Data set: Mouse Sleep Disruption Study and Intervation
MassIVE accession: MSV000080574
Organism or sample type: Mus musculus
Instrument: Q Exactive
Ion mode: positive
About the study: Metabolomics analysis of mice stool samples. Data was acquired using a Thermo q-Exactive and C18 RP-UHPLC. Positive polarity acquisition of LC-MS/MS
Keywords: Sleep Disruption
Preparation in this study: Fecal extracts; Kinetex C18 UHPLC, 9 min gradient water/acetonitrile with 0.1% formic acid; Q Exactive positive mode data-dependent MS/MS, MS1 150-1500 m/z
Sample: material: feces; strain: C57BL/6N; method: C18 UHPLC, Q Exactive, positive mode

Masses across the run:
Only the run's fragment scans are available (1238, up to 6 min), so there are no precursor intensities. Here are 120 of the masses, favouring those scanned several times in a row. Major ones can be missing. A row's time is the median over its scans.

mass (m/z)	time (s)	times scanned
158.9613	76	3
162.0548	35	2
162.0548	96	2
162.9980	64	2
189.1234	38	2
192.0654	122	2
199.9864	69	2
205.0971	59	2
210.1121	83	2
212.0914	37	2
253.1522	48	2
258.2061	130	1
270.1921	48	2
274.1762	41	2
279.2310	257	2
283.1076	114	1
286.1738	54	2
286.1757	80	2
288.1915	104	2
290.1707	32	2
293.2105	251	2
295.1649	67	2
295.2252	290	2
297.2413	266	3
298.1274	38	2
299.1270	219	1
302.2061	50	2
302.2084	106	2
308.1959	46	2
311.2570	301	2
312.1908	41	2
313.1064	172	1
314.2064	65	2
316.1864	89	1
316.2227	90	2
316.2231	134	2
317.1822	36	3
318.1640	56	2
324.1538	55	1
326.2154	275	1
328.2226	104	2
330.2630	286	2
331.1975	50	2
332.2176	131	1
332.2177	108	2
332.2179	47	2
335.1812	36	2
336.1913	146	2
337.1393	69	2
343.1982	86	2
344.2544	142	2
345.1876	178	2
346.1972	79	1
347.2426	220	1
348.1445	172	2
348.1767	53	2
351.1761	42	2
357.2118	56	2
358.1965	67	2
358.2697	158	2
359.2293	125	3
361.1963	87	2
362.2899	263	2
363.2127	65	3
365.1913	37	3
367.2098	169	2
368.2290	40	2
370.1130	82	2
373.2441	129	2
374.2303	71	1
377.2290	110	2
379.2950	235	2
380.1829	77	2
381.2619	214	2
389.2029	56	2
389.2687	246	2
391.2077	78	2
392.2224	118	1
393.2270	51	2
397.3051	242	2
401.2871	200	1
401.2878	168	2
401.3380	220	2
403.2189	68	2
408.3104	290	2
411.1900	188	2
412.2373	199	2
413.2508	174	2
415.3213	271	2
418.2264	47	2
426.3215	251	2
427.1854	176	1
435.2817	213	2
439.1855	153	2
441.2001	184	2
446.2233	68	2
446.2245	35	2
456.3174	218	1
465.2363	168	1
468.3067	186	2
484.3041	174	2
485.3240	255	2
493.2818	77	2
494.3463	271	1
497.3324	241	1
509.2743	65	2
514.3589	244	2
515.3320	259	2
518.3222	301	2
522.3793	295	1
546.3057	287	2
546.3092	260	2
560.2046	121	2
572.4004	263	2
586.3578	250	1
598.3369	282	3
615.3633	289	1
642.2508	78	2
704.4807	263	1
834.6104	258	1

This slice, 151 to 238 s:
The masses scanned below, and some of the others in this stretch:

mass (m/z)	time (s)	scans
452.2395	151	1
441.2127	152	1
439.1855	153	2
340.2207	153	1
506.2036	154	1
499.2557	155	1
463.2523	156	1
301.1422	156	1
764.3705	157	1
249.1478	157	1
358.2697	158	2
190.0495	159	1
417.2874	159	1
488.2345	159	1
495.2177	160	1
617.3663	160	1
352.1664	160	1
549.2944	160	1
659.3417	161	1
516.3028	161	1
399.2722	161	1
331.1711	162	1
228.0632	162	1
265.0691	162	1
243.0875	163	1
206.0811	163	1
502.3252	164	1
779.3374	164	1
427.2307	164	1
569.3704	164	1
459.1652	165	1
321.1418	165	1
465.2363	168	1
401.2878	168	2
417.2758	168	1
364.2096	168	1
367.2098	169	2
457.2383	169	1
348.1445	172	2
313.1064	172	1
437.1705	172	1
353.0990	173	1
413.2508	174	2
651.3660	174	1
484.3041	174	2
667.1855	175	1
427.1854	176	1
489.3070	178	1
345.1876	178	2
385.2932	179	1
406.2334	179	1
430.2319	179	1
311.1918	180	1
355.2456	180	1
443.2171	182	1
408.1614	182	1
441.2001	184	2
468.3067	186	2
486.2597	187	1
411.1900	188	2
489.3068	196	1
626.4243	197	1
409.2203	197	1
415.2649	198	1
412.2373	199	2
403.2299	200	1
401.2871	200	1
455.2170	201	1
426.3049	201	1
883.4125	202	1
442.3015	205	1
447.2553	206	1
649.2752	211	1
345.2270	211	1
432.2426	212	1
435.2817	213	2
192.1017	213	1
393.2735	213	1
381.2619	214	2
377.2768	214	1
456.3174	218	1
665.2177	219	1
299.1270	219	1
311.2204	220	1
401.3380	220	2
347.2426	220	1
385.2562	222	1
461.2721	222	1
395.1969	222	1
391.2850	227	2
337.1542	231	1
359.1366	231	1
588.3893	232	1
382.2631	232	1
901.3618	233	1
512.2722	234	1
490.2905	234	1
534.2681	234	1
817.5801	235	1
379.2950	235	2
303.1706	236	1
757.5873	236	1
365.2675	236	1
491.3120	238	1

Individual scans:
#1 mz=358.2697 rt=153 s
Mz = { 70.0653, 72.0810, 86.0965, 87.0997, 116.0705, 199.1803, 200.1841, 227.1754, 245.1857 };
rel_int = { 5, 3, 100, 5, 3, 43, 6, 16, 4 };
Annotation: Ion C18H36N3O4+, likely [M+H]+ of C18H35N3O4; structure open.
Annotated peaks:
  70.0653: C4H8N+
  86.0965: C5H12N+
  199.1803: C11H23N2O+ loss of C7H13NO3
  227.1754: C12H23N2O2+ loss of C6H13NO2
  245.1857: C12H25N2O3+ loss of C6H11NO
Chance of each structure for C18H35N3O4 [M+H]+:
  Leu-leu-leu, CC(C)CC(N)C(=O)NC(CC(C)C)C(=O)NC(CC(C)C)C(=O)O, p=15%
  Ile-Ile-Ile, CCC(C)C(N)C(=O)NC(C(=O)NC(C(=O)O)C(C)CC)C(C)CC, p=4%
  other, p=81%

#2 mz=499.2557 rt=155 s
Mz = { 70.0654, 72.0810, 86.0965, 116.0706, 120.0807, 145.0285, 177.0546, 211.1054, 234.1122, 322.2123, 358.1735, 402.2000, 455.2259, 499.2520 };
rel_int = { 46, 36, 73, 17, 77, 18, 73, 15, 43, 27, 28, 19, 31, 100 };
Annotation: By mass alone: 120.0807 C8H10N+, 116.0706 C5H10NO2+, 86.0965 C5H12N+, 72.0810 C4H10N+, 70.0654 C4H8N+. Commonly read as 120.0807 (phenylalanine immonium), 86.0965 (leucine or isoleucine immonium), 70.0654 (proline immonium), though other structures fit.

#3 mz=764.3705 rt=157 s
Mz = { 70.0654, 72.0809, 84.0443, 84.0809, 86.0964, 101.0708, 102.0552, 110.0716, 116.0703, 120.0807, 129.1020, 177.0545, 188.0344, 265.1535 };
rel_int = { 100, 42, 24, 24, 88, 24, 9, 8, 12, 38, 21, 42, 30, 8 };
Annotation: By mass alone: 120.0807 C8H10N+, 116.0703 C5H10NO2+, 102.0552 C4H8NO2+, 101.0708 C4H9N2O+, 86.0964 C5H12N+, 84.0809 C5H10N+, 84.0443 C4H6NO+, 72.0809 C4H10N+, 70.0654 C4H8N+. Commonly read as 120.0807 (phenylalanine immonium), 86.0964 (leucine or isoleucine immonium), 84.0809 (lysine or pipecolate immonium), though other structures fit.

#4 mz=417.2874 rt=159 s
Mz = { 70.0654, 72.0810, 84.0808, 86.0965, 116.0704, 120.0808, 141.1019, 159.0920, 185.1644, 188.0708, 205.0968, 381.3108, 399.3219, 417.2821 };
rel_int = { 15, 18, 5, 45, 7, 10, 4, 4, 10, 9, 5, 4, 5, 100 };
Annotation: By mass alone: 120.0808 C8H10N+, 116.0704 C5H10NO2+, 86.0965 C5H12N+, 84.0808 C5H10N+, 72.0810 C4H10N+, 70.0654 C4H8N+. Commonly read as 120.0808 (phenylalanine immonium), 86.0965 (leucine or isoleucine immonium), 70.0654 (proline immonium), though other structures fit. Tentative formulas, best first: C21H42N2O4P+ 0.28.

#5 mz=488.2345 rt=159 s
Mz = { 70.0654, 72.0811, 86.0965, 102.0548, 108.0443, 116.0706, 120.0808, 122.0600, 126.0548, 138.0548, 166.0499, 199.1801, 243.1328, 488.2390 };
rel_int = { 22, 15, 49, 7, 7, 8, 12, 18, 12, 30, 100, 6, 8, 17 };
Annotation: By mass alone: 120.0808 C8H10N+, 116.0706 C5H10NO2+, 102.0548 C4H8NO2+, 86.0965 C5H12N+, 72.0811 C4H10N+, 70.0654 C4H8N+. Commonly read as 86.0965 (leucine or isoleucine immonium), 70.0654 (proline immonium), though other structures fit.

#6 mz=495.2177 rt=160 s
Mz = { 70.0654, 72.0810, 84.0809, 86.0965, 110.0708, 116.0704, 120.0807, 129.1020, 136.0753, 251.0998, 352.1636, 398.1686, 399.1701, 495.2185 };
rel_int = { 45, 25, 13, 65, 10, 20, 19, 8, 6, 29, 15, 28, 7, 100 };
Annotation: Ion C24H32N4NaO6+, likely [M+Na]+ of C24H32N4O6; structure open. This scan alone may not settle the call.
Annotated peaks:
  70.0654: C4H8N+
  72.0810: C4H10N+
  84.0809: C5H10N+
  86.0965: C5H12N+
  110.0708: C5H8N3+
  116.0704: C5H10NO2+
  120.0807: C8H10N+
  129.1020: C6H13N2O+
  136.0753: C8H10NO+
  495.2185: C24H32N4NaO6+ precursor

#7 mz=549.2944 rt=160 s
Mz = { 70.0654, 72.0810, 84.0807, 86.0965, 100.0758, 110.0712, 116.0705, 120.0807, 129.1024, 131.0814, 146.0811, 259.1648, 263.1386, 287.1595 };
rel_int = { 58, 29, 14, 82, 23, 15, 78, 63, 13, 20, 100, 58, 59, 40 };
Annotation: Ion C27H41N4O8+, likely [M+H]+ of C27H40N4O8; structure open.
Annotated peaks:
  70.0654: C4H8N+
  72.0810: C4H10N+
  84.0807: C5H10N+
  86.0965: C5H12N+
  100.0758: C5H10NO+
  110.0712: C5H8N3+
  116.0705: C5H10NO2+
  120.0807: C8H10N+
  129.1024: C6H13N2O+
  131.0814: C5H11N2O2+
  146.0811: C6H12NO3+
  259.1648: C12H23N2O4+
  263.1386: C14H19N2O3+
  287.1595: C13H23N2O5+

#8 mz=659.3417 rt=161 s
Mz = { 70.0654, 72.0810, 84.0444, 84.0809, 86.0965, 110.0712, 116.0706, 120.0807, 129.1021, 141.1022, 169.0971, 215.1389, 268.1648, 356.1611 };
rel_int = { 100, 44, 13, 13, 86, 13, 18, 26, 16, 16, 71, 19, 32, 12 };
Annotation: Ion C32H47N6O9+, likely [M+H]+ of C32H46N6O9; structure open. This scan alone may not settle the call.
Annotated peaks:
  70.0654: C4H8N+
  72.0810: C4H10N+
  84.0444: C4H6NO+
  84.0809: C5H10N+
  86.0965: C5H12N+
  110.0712: C5H8N3+
  116.0706: C5H10NO2+
  120.0807: C8H10N+
  129.1021: C6H13N2O+
  141.1022: C7H13N2O+
  169.0971: C8H13N2O2+
  215.1389: C10H19N2O3+
  268.1648: C13H22N3O3+
  356.1611: C19H22N3O4+

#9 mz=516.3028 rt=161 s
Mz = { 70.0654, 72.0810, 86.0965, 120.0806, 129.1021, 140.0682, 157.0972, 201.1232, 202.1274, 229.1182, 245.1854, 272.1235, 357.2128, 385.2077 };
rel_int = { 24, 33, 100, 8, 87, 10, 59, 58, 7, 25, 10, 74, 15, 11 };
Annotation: Ion C23H42N5O8+, likely [M+H]+ of C23H41N5O8; structure open.
Annotated peaks:
  70.0654: C4H8N+
  72.0810: C4H10N+
  86.0965: C5H12N+
  120.0806: C8H10N+
  129.1021: C6H13N2O+
  157.0972: C7H13N2O2+
  201.1232: C9H17N2O3+
  229.1182: C10H17N2O4+
  245.1854: C12H25N2O3+
  272.1235: C11H18N3O5+
  357.2128: C16H29N4O5+ loss of C7H13NO3
  385.2077: C17H29N4O6+ loss of C6H13NO2

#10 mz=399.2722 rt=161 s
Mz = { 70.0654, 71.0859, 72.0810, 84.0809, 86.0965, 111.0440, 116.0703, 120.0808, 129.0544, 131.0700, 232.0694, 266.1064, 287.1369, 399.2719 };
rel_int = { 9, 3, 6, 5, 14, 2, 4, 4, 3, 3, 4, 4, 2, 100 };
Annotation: By mass alone: 120.0808 C8H10N+, 116.0703 C5H10NO2+, 86.0965 C5H12N+, 84.0809 C5H10N+, 72.0810 C4H10N+, 71.0859 C5H11+, 70.0654 C4H8N+. Commonly read as 120.0808 (phenylalanine immonium), 86.0965 (leucine or isoleucine immonium), 84.0809 (lysine or pipecolate immonium), though other structures fit.

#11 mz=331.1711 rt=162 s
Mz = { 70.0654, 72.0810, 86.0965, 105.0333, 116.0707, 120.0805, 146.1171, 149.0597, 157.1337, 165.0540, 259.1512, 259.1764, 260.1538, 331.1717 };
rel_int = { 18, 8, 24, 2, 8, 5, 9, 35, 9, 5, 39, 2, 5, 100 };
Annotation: By mass alone: 120.0805 C8H10N+, 116.0707 C5H10NO2+, 86.0965 C5H12N+, 72.0810 C4H10N+, 70.0654 C4H8N+. Commonly read as 86.0965 (leucine or isoleucine immonium), 70.0654 (proline immonium), though other structures fit.

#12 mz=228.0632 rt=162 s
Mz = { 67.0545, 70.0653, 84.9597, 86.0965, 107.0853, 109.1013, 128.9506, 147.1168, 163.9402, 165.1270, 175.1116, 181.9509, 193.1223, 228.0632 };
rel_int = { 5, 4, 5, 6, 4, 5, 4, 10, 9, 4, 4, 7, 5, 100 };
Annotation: Reads as iron adduct ion (FeC4H18N3O4+). This scan alone may not settle the call.

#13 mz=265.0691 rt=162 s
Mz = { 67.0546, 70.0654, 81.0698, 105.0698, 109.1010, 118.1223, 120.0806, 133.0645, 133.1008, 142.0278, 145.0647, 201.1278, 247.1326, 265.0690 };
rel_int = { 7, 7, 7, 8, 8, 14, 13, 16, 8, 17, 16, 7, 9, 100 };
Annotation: Tentative composition C12H10N4NaO2+. Another ion of the same compound would help confirm this.

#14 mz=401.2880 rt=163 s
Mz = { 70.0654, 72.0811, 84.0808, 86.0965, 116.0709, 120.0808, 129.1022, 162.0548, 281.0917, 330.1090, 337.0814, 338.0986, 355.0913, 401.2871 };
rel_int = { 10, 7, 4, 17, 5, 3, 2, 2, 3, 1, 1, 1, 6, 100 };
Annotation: By mass alone: 120.0808 C8H10N+, 116.0709 C5H10NO2+, 86.0965 C5H12N+, 84.0808 C5H10N+, 72.0811 C4H10N+, 70.0654 C4H8N+. Commonly read as 120.0808 (phenylalanine immonium), 86.0965 (leucine or isoleucine immonium), 84.0808 (lysine or pipecolate immonium), though other structures fit.

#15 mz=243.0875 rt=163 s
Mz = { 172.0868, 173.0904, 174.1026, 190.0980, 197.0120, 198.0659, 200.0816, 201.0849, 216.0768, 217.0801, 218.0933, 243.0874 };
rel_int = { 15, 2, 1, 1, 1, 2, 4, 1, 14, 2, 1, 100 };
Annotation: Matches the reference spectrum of lumichrome. Formula C12H10N4O2, ion [M+H]+, structure Cc1cc2nc3[nH]c(=O)[nH]c(=O)c3nc2cc1C. (Pteridines and derivatives).
Annotated peaks:
  172.0868: C10H10N3+ loss of C2HNO2
  198.0659: C11H8N3O+ loss of CH3NO
  200.0816: C11H10N3O+ loss of HNCO
  216.0768: C11H10N3O2+ loss of HCN
  243.0874: C12H11N4O2+ precursor

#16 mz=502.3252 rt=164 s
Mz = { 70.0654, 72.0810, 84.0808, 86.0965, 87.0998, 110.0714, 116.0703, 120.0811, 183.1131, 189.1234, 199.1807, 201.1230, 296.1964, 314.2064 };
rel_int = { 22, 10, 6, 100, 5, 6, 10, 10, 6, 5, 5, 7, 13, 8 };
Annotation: Ion C23H44N5O7+, likely [M+H]+ of C23H43N5O7; structure open. This scan alone may not settle the call.
Annotated peaks:
  70.0654: C4H8N+
  72.0810: C4H10N+
  84.0808: C5H10N+
  86.0965: C5H12N+
  110.0714: C5H8N3+
  116.0703: C5H10NO2+
  120.0811: C8H10N+
  183.1131: C9H15N2O2+
  189.1234: C8H17N2O3+
  199.1807: C11H23N2O+
  201.1230: C9H17N2O3+
  296.1964: C15H26N3O3+
  314.2064: C15H28N3O4+ loss of C8H16N2O3

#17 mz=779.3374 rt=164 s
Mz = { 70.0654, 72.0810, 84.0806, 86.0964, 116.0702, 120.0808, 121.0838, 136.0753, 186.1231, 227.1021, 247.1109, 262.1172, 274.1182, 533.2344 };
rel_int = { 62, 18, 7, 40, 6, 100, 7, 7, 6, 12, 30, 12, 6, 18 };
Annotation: Tentative composition C34H51N8O11S+.
Annotated peaks:
  70.0654: C4H8N+
  72.0810: C4H10N+
  84.0806: C5H10N+
  86.0964: C5H12N+
  116.0702: C5H10NO2+
  120.0808: C8H10N+
  136.0753: C8H10NO+
  186.1231: C8H16N3O2+

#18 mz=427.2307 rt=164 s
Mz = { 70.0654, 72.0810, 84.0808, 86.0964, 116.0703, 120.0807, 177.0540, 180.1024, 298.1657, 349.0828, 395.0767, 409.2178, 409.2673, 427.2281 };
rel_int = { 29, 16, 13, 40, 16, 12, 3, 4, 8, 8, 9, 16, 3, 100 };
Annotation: By mass alone: 120.0807 C8H10N+, 116.0703 C5H10NO2+, 86.0964 C5H12N+, 84.0808 C5H10N+, 72.0810 C4H10N+, 70.0654 C4H8N+. Commonly read as 120.0807 (phenylalanine immonium), 86.0964 (leucine or isoleucine immonium), 84.0808 (lysine or pipecolate immonium), though other structures fit.

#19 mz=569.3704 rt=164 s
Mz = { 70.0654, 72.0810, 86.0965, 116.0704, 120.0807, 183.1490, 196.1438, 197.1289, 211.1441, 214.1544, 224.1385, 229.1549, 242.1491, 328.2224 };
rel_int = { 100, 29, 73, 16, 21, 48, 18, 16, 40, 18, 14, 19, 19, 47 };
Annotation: By mass alone: 120.0807 C8H10N+, 116.0704 C5H10NO2+, 86.0965 C5H12N+, 72.0810 C4H10N+, 70.0654 C4H8N+. Commonly read as 120.0807 (phenylalanine immonium), 86.0965 (leucine or isoleucine immonium), 70.0654 (proline immonium), though other structures fit.

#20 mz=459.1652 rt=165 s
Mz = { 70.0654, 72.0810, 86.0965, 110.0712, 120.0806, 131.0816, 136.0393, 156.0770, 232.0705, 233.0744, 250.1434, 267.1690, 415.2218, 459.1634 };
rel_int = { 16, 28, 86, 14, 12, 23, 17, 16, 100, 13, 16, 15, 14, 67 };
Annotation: By mass alone: 120.0806 C8H10N+, 86.0965 C5H12N+, 72.0810 C4H10N+, 70.0654 C4H8N+. Commonly read as 86.0965 (leucine or isoleucine immonium), 70.0654 (proline immonium), though other structures fit.

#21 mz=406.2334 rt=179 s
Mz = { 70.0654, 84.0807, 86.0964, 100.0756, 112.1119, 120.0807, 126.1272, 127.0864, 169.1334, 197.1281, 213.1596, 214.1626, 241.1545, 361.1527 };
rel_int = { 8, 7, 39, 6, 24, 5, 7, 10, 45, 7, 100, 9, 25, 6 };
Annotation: Ion C21H32N3O5+, likely [M+H]+ of C21H31N3O5; structure open.
Annotated peaks:
  70.0654: C4H8N+
  84.0807: C5H10N+
  86.0964: C5H12N+
  100.0756: C5H10NO+
  112.1119: C7H14N+
  120.0807: C8H10N+
  126.1272: C8H16N+
  127.0864: C6H11N2O+
  169.1334: C9H17N2O+
  197.1281: C10H17N2O2+
  213.1596: C11H21N2O2+ loss of C10H11NO3
  241.1545: C12H21N2O3+ loss of C9H11NO2

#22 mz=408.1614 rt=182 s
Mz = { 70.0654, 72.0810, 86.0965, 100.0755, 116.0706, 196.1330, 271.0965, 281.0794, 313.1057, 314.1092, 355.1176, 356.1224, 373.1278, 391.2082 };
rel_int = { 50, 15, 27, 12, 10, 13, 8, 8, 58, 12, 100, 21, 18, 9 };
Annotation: The ion is C20H26NO8+.
Annotated peaks:
  196.1330: C11H18NO2+
  271.0965: C16H15O4+ loss of C4H11NO4
  281.0794: C17H13O4+
  313.1057: C18H17O5+
  355.1176: C20H19O6+ loss of 2 H2O + NH3
  373.1278: C20H21O7+ loss of H2O + NH3

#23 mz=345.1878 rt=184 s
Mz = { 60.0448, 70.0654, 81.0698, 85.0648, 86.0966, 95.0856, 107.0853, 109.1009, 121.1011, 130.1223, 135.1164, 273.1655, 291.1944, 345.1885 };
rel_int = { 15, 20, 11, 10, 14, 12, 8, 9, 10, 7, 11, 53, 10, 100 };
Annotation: By mass alone: 135.1164 C10H15+, 121.1011 C9H13+, 109.1009 C8H13+, 107.0853 C8H11+, 95.0856 C7H11+, 86.0966 C5H12N+, 85.0648 C5H9O+, 81.0698 C6H9+, 70.0654 C4H8N+, 60.0448 C2H6NO+. Commonly read as 86.0966 (leucine or isoleucine immonium), 70.0654 (proline immonium), though other structures fit.

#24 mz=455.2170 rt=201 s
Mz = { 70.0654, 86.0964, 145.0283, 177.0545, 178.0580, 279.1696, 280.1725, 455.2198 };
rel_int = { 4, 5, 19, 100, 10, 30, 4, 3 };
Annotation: Ion C25H31N2O6+, likely [M+H]+ of C25H30N2O6; structure open. Likely class: Cinnamic acids and derivatives.
Annotated peaks:
  86.0964: C5H12N+
  145.0283: C9H5O2+
  177.0545: C10H9O3+
  279.1696: C15H23N2O3+ loss of C10H8O3
  455.2198: C25H31N2O6+ precursor
Chance of each structure for C25H30N2O6 [M+H]+:
  COc1cc(C=CC(=O)NCCCCCNC(=O)C=Cc2ccc(O)c(OC)c2)ccc1O (in silico), p=21%
  other, p=79%

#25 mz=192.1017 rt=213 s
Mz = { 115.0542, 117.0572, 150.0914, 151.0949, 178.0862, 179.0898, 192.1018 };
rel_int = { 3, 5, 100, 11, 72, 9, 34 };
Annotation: The ion is C11H14NO2+. Likely class: Pyridines and derivatives.
Annotated peaks:
  150.0914: C9H12NO+ loss of C2H2O
  178.0862: C10H12NO2+ loss of CH2
  192.1018: C11H14NO2+ precursor

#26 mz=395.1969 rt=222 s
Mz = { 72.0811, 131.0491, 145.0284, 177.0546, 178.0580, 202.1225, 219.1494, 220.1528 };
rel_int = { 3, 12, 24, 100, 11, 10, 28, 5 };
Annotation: Level 3: related to the [M+H]+ ion of Diferuloyl putrescine, COc1cc(C=CC(=O)NCCCCNC(=O)C=Cc2ccc(O)c(OC)c2)ccc1O, with -CH2O2 (-46.0055 Da). So [M+H]+ of C23H26N2O4. The link is tentative.
Annotated peaks:
  131.0491: C9H7O+
  145.0284: C9H5O2+
  177.0546: C10H9O3+
  202.1225: C13H16NO+ loss of C10H11NO3
  219.1494: C13H19N2O+ loss of C10H8O3

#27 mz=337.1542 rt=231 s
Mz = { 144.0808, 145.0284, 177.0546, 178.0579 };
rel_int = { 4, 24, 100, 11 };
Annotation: [M+H]+ of C20H20N2O3, probably COc1cc(C=CC(=O)NCCc2c[nH]c3ccccc23)ccc1O.
Annotated peaks:
  144.0808: C10H10N+ loss of C10H11NO3
  145.0284: C9H5O2+ loss of C11H16N2O
  177.0546: C10H9O3+ feruloyl acylium
Chance of each structure for C20H20N2O3 [M+H]+:
  COc1cc(C=CC(=O)NCCc2c[nH]c3ccccc23)ccc1O, p=76%
  other, p=24%

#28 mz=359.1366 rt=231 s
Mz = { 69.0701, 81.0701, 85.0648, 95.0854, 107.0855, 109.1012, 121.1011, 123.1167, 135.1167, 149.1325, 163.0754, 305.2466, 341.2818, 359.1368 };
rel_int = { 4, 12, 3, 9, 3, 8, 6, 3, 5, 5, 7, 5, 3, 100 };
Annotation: Appears at about the same time as scan 27, and together they fit one molecule, C20H20N2O3, as [M+H]+ there and [M+Na]+ here. [M+Na]+ of C20H20N2O3, probably COc1cc(C=CC(=O)NCCc2c[nH]c3ccccc23)ccc1O. Another ion of the same compound would help confirm this.
Annotated peaks:
  69.0701: C5H9+
  81.0701: C6H9+
  85.0648: C5H9O+
  95.0854: C7H11+
  107.0855: C8H11+
  109.1012: C8H13+
  121.1011: C9H13+
  123.1167: C9H15+
  135.1167: C10H15+
  163.0754: C10H11O2+ loss of C10H9N2NaO
  359.1368: C20H20N2NaO3+ precursor

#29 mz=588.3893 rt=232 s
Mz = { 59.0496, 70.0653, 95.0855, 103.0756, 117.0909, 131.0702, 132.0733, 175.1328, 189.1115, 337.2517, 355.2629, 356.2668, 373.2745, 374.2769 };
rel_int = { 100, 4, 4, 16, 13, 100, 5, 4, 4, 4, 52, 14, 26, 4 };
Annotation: By mass alone: 103.0756 C5H11O2+, 59.0496 C3H7O+.

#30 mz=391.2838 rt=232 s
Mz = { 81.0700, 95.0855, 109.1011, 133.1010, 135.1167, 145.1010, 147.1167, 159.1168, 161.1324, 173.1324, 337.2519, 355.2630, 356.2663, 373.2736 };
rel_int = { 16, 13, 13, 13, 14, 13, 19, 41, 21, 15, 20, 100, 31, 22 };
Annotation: Likely cholic acid, CC(CCC(=O)O)C1CCC2C3C(O)CC4CC(O)CCC4(C)C3CC(O)C12C or a close isomer (C24H40O5, [M+H-H2O]+). Likely class: Steroids and steroid derivatives.
Annotated peaks:
  81.0700: C6H9+
  95.0855: C7H11+
  109.1011: C8H13+
  133.1010: C10H13+
  135.1167: C10H15+
  145.1010: C11H13+
  147.1167: C11H15+
  159.1168: C12H15+
  161.1324: C12H17+
  173.1324: C13H17+
  337.2519: C24H33O+ loss of 3 H2O
  355.2630: C24H35O2+ loss of 2 H2O
  373.2736: C24H37O3+ loss of H2O
Chance of each structure:
  cholic acid, CC(CCC(=O)O)C1CCC2C3C(O)CC4CC(O)CCC4(C)C3CC(O)C12C as [M+H-H2O]+, p=35%
  CC(CCC(=O)O)C1CCC2C3CCC4CC(O)CCC4(C)C34OC4CC12C as [M+H]+, p=4%
  3beta-Hydroxy-11-oxo-5beta-cholan-24-oic Acid, CC(CCC(=O)O)C1CCC2C3CCC4CC(O)CCC4(C)C3C(=O)CC12C as [M+H]+, p=4%
  CC(CCC(=O)O)C1CCC2C3C(O)CC4CC(O)CCC4(C)C3C(O)CC12C as [M+H-H2O]+, p=4%
  3alpha,12alpha,15alpha-Trihydroxy-5beta-cholan-24-oic Acid, CC(CCC(=O)O)C1CC(O)C2C3CCC4CC(O)CCC4(C)C3CC(O)C12C as [M+H-H2O]+, p=4%
  other, p=49%

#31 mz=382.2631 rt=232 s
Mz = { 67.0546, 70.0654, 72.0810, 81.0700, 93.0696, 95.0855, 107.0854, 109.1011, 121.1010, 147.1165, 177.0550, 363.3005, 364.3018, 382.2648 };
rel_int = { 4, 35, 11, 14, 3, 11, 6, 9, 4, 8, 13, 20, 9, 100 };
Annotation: By mass alone: 147.1165 C11H15+, 121.1010 C9H13+, 109.1011 C8H13+, 107.0854 C8H11+, 95.0855 C7H11+, 93.0696 C7H9+, 81.0700 C6H9+, 72.0810 C4H10N+, 70.0654 C4H8N+, 67.0546 C5H7+. Commonly read as 70.0654 (proline immonium), though other structures fit.

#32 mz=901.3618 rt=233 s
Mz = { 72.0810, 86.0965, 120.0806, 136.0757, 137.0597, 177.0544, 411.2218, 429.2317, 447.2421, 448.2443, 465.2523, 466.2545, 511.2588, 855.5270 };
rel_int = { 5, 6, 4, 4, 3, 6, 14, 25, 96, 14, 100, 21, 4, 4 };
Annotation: Ion C48H54N4NaO12+, likely [M+Na]+ of C48H54N4O12; structure open. Another ion of the same compound would help confirm this.
Annotated peaks:
  72.0810: C4H10N+
  86.0965: C5H12N+
  120.0806: C8H10N+
  177.0544: C10H9O3+

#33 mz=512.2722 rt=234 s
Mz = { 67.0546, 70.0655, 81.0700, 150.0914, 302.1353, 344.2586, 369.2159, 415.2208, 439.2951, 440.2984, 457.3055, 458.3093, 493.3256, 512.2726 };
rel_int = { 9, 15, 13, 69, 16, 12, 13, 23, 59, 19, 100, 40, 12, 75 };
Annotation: The ion is C26H39N3NaO6+. This scan alone may not settle the call.

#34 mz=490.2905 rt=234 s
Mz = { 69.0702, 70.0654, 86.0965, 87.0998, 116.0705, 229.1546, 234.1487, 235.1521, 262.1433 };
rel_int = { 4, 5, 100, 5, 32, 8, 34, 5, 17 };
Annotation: Tentative composition C26H40N3O6+. Likely class: Carboxylic acids and derivatives.
Annotated peaks:
  69.0702: C5H9+
  70.0654: C4H8N+
  86.0965: C5H12N+
  116.0705: C5H10NO2+
  229.1546: C11H21N2O3+
  234.1487: C14H20NO2+
  262.1433: C15H20NO3+

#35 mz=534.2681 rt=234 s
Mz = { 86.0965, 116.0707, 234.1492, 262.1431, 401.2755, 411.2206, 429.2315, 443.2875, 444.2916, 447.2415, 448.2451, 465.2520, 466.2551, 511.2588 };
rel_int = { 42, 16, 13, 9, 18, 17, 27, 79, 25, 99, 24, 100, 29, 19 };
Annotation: By mass alone: 116.0707 C5H10NO2+, 86.0965 C5H12N+. Commonly read as 86.0965 (leucine or isoleucine immonium), though other structures fit.

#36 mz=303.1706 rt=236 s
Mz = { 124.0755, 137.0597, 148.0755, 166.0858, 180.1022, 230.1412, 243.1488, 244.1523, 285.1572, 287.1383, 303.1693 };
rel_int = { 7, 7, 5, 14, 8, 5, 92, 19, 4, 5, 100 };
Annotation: [M+H]+ of C17H22N2O3; a weak lead is CCC1=C(C)C(=O)NC1=Cc1[nH]c(C)c(CCC(=O)O)c1C or something close to it. Likely class: Tetrapyrroles and derivatives.
Annotated peaks:
  124.0755: C7H10NO+ loss of C10H13NO2
  137.0597: C8H9O2+ loss of C9H14N2O
  148.0755: C9H10NO+ loss of C8H13NO2
  166.0858: C9H12NO2+ loss of C8H11NO
  180.1022: C10H14NO2+ loss of C7H9NO
  243.1488: C15H19N2O+ loss of C2H4O2
  287.1383: C16H19N2O3+ loss of CH4
  303.1693: C17H23N2O3+ precursor
Chance of each structure for C17H22N2O3 [M+H]+:
  CCC1=C(C)C(=O)NC1=Cc1[nH]c(C)c(CCC(=O)O)c1C, p=29%
  CCC1=C(CC)C(=Cc2[nH]cc(CCC(=O)O)c2C)NC1=O, p=5%
  CCC1=C(C)C(=O)NC1=Cc1cc(C)c(CCCC(=O)O)[nH]1, p=4%
  other, p=62%

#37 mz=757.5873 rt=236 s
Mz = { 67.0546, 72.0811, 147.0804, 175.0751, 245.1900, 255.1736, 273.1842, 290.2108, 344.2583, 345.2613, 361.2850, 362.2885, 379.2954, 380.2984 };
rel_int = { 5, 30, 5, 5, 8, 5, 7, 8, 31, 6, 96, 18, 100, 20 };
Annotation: Tentative composition C44H77N4O6+.
Annotated peaks:
  67.0546: C5H7+
  72.0811: C4H10N+
  147.0804: C10H11O+
  175.0751: C11H11O2+
  245.1900: C17H25O+
  255.1736: C18H23O+
  273.1842: C18H25O2+
  290.2108: C18H28NO2+
  344.2583: C22H34NO2+
  361.2850: C22H37N2O2+
  379.2954: C22H39N2O3+

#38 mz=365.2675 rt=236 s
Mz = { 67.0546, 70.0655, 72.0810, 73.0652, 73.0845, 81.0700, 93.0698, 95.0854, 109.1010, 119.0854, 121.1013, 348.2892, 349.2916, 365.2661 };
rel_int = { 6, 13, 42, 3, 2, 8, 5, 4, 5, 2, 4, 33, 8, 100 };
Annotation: By mass alone: 121.1013 C9H13+, 119.0854 C9H11+, 109.1010 C8H13+, 95.0854 C7H11+, 93.0698 C7H9+, 81.0700 C6H9+, 73.0652 C4H9O+, 72.0810 C4H10N+, 70.0655 C4H8N+, 67.0546 C5H7+. Commonly read as 70.0655 (proline immonium), though other structures fit.

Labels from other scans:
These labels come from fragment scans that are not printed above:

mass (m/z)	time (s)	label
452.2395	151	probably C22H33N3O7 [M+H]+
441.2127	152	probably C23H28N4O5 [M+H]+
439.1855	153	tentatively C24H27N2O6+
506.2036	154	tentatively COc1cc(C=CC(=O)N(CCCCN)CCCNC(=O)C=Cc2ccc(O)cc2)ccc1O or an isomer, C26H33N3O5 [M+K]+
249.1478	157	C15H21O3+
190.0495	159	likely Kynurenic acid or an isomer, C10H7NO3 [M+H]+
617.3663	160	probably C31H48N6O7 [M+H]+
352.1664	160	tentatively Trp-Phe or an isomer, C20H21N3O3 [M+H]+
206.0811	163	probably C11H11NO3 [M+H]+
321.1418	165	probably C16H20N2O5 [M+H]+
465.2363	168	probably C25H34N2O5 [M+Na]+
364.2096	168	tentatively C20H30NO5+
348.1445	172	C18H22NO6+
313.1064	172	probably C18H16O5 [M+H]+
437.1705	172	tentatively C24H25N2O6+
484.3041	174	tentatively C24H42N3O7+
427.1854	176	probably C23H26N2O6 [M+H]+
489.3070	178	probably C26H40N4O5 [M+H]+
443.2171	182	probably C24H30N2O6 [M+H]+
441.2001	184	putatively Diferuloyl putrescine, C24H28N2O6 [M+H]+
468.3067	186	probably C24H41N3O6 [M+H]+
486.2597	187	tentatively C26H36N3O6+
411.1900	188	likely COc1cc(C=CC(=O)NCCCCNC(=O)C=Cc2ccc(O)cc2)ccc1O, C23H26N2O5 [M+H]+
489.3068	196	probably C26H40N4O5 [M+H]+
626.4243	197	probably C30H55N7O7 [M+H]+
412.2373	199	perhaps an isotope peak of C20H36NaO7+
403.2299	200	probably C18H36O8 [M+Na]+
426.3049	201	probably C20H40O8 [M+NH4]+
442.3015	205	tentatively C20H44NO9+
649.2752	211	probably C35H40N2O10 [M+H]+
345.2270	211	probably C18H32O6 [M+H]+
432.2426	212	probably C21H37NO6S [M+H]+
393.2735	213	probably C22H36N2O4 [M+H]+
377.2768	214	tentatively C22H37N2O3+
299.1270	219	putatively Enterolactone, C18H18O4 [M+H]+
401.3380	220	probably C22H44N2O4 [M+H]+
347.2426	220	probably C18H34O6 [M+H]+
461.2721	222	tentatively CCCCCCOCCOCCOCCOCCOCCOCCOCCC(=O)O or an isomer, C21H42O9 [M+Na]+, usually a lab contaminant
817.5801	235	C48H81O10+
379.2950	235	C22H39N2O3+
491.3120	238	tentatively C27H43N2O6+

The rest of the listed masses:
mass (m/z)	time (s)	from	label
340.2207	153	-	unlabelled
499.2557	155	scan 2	unlabelled
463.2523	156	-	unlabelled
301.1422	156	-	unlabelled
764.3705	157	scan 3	unlabelled
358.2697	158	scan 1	probably C18H35N3O4 [M+H]+
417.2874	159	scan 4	unlabelled
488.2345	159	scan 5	unlabelled
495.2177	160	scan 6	probably C24H32N4O6 [M+Na]+
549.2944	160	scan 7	probably C27H40N4O8 [M+H]+
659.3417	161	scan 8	probably C32H46N6O9 [M+H]+
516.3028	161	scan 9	probably C23H41N5O8 [M+H]+
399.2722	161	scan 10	unlabelled
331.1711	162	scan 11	unlabelled
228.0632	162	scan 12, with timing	probably [M+Na]+ of the molecule that gives 206.0811 (C11H11NO3)
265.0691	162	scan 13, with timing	probably [M+Na]+ of the molecule that gives 243.0875 (putatively lumichrome)
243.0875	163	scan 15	putatively lumichrome, C12H10N4O2 [M+H]+
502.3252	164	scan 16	probably C23H43N5O7 [M+H]+
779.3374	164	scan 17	tentatively C34H51N8O11S+
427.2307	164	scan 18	unlabelled
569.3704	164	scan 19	unlabelled
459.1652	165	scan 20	unlabelled
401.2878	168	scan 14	unlabelled
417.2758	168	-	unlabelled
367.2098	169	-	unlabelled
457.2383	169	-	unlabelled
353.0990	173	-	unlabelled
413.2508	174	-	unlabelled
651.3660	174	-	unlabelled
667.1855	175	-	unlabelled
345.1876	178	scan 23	unlabelled
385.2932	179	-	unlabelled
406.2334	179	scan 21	probably C21H31N3O5 [M+H]+
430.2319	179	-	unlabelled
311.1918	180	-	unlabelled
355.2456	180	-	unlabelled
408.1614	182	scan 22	C20H26NO8+
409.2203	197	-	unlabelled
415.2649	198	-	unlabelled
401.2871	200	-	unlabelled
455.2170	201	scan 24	probably C25H30N2O6 [M+H]+
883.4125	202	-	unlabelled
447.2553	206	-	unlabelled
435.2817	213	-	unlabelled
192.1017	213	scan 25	C11H14NO2+
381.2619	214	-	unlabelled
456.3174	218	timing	probably [M+NH4]+ of the molecule that gives 461.2721 (tentatively CCCCCCOCCOCCOCCOCCOCCOCCOCCC(=O)O or an isomer), usually a lab contaminant
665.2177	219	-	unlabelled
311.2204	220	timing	probably [M+H-2H2O]+ of the molecule that gives 347.2426 (C18H34O6)
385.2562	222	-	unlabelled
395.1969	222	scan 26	probably C23H26N2O4 [M+H]+
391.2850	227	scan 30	likely cholic acid or an isomer, C24H40O5 [M+H-H2O]+
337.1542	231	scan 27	likely COc1cc(C=CC(=O)NCCc2c[nH]c3ccccc23)ccc1O, C20H20N2O3 [M+H]+
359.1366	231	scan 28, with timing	probably [M+Na]+ of the molecule that gives 337.1542 (likely COc1cc(C=CC(=O)NCCc2c[nH]c3ccccc23)ccc1O)
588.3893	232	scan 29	unlabelled
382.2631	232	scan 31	unlabelled
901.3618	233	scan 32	probably C48H54N4O12 [M+Na]+
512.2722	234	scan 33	probably C26H39N3NaO6+
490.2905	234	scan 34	tentatively C26H40N3O6+
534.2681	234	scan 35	unlabelled
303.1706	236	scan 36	tentatively CCC1=C(C)C(=O)NC1=Cc1[nH]c(C)c(CCC(=O)O)c1C or an isomer, C17H22N2O3 [M+H]+
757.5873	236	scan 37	tentatively C44H77N4O6+
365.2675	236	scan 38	unlabelled

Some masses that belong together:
- At 163 s, 2 masses probably come from one molecule, putatively lumichrome (C12H10N4O2): 243.0875 [M+H]+ and 265.0691 [M+Na]+.
- At 163 s, 2 masses probably come from one molecule, C11H11NO3: 206.0811 [M+H]+ and 228.0632 [M+Na]+.
- At 220 s, 2 masses probably come from one molecule, C18H34O6: 347.2426 [M+H]+ and 311.2204 [M+H-2H2O]+.
- At 222 s, 2 masses probably come from one molecule, tentatively CCCCCCOCCOCCOCCOCCOCCOCCOCCC(=O)O or an isomer (C21H42O9), usually a lab contaminant: 461.2721 [M+Na]+ and 456.3174 [M+NH4]+.
- At 231 s, 2 masses probably come from one molecule, likely COc1cc(C=CC(=O)NCCc2c[nH]c3ccccc23)ccc1O (C20H20N2O3): 337.1542 [M+H]+ and 359.1366 [M+Na]+.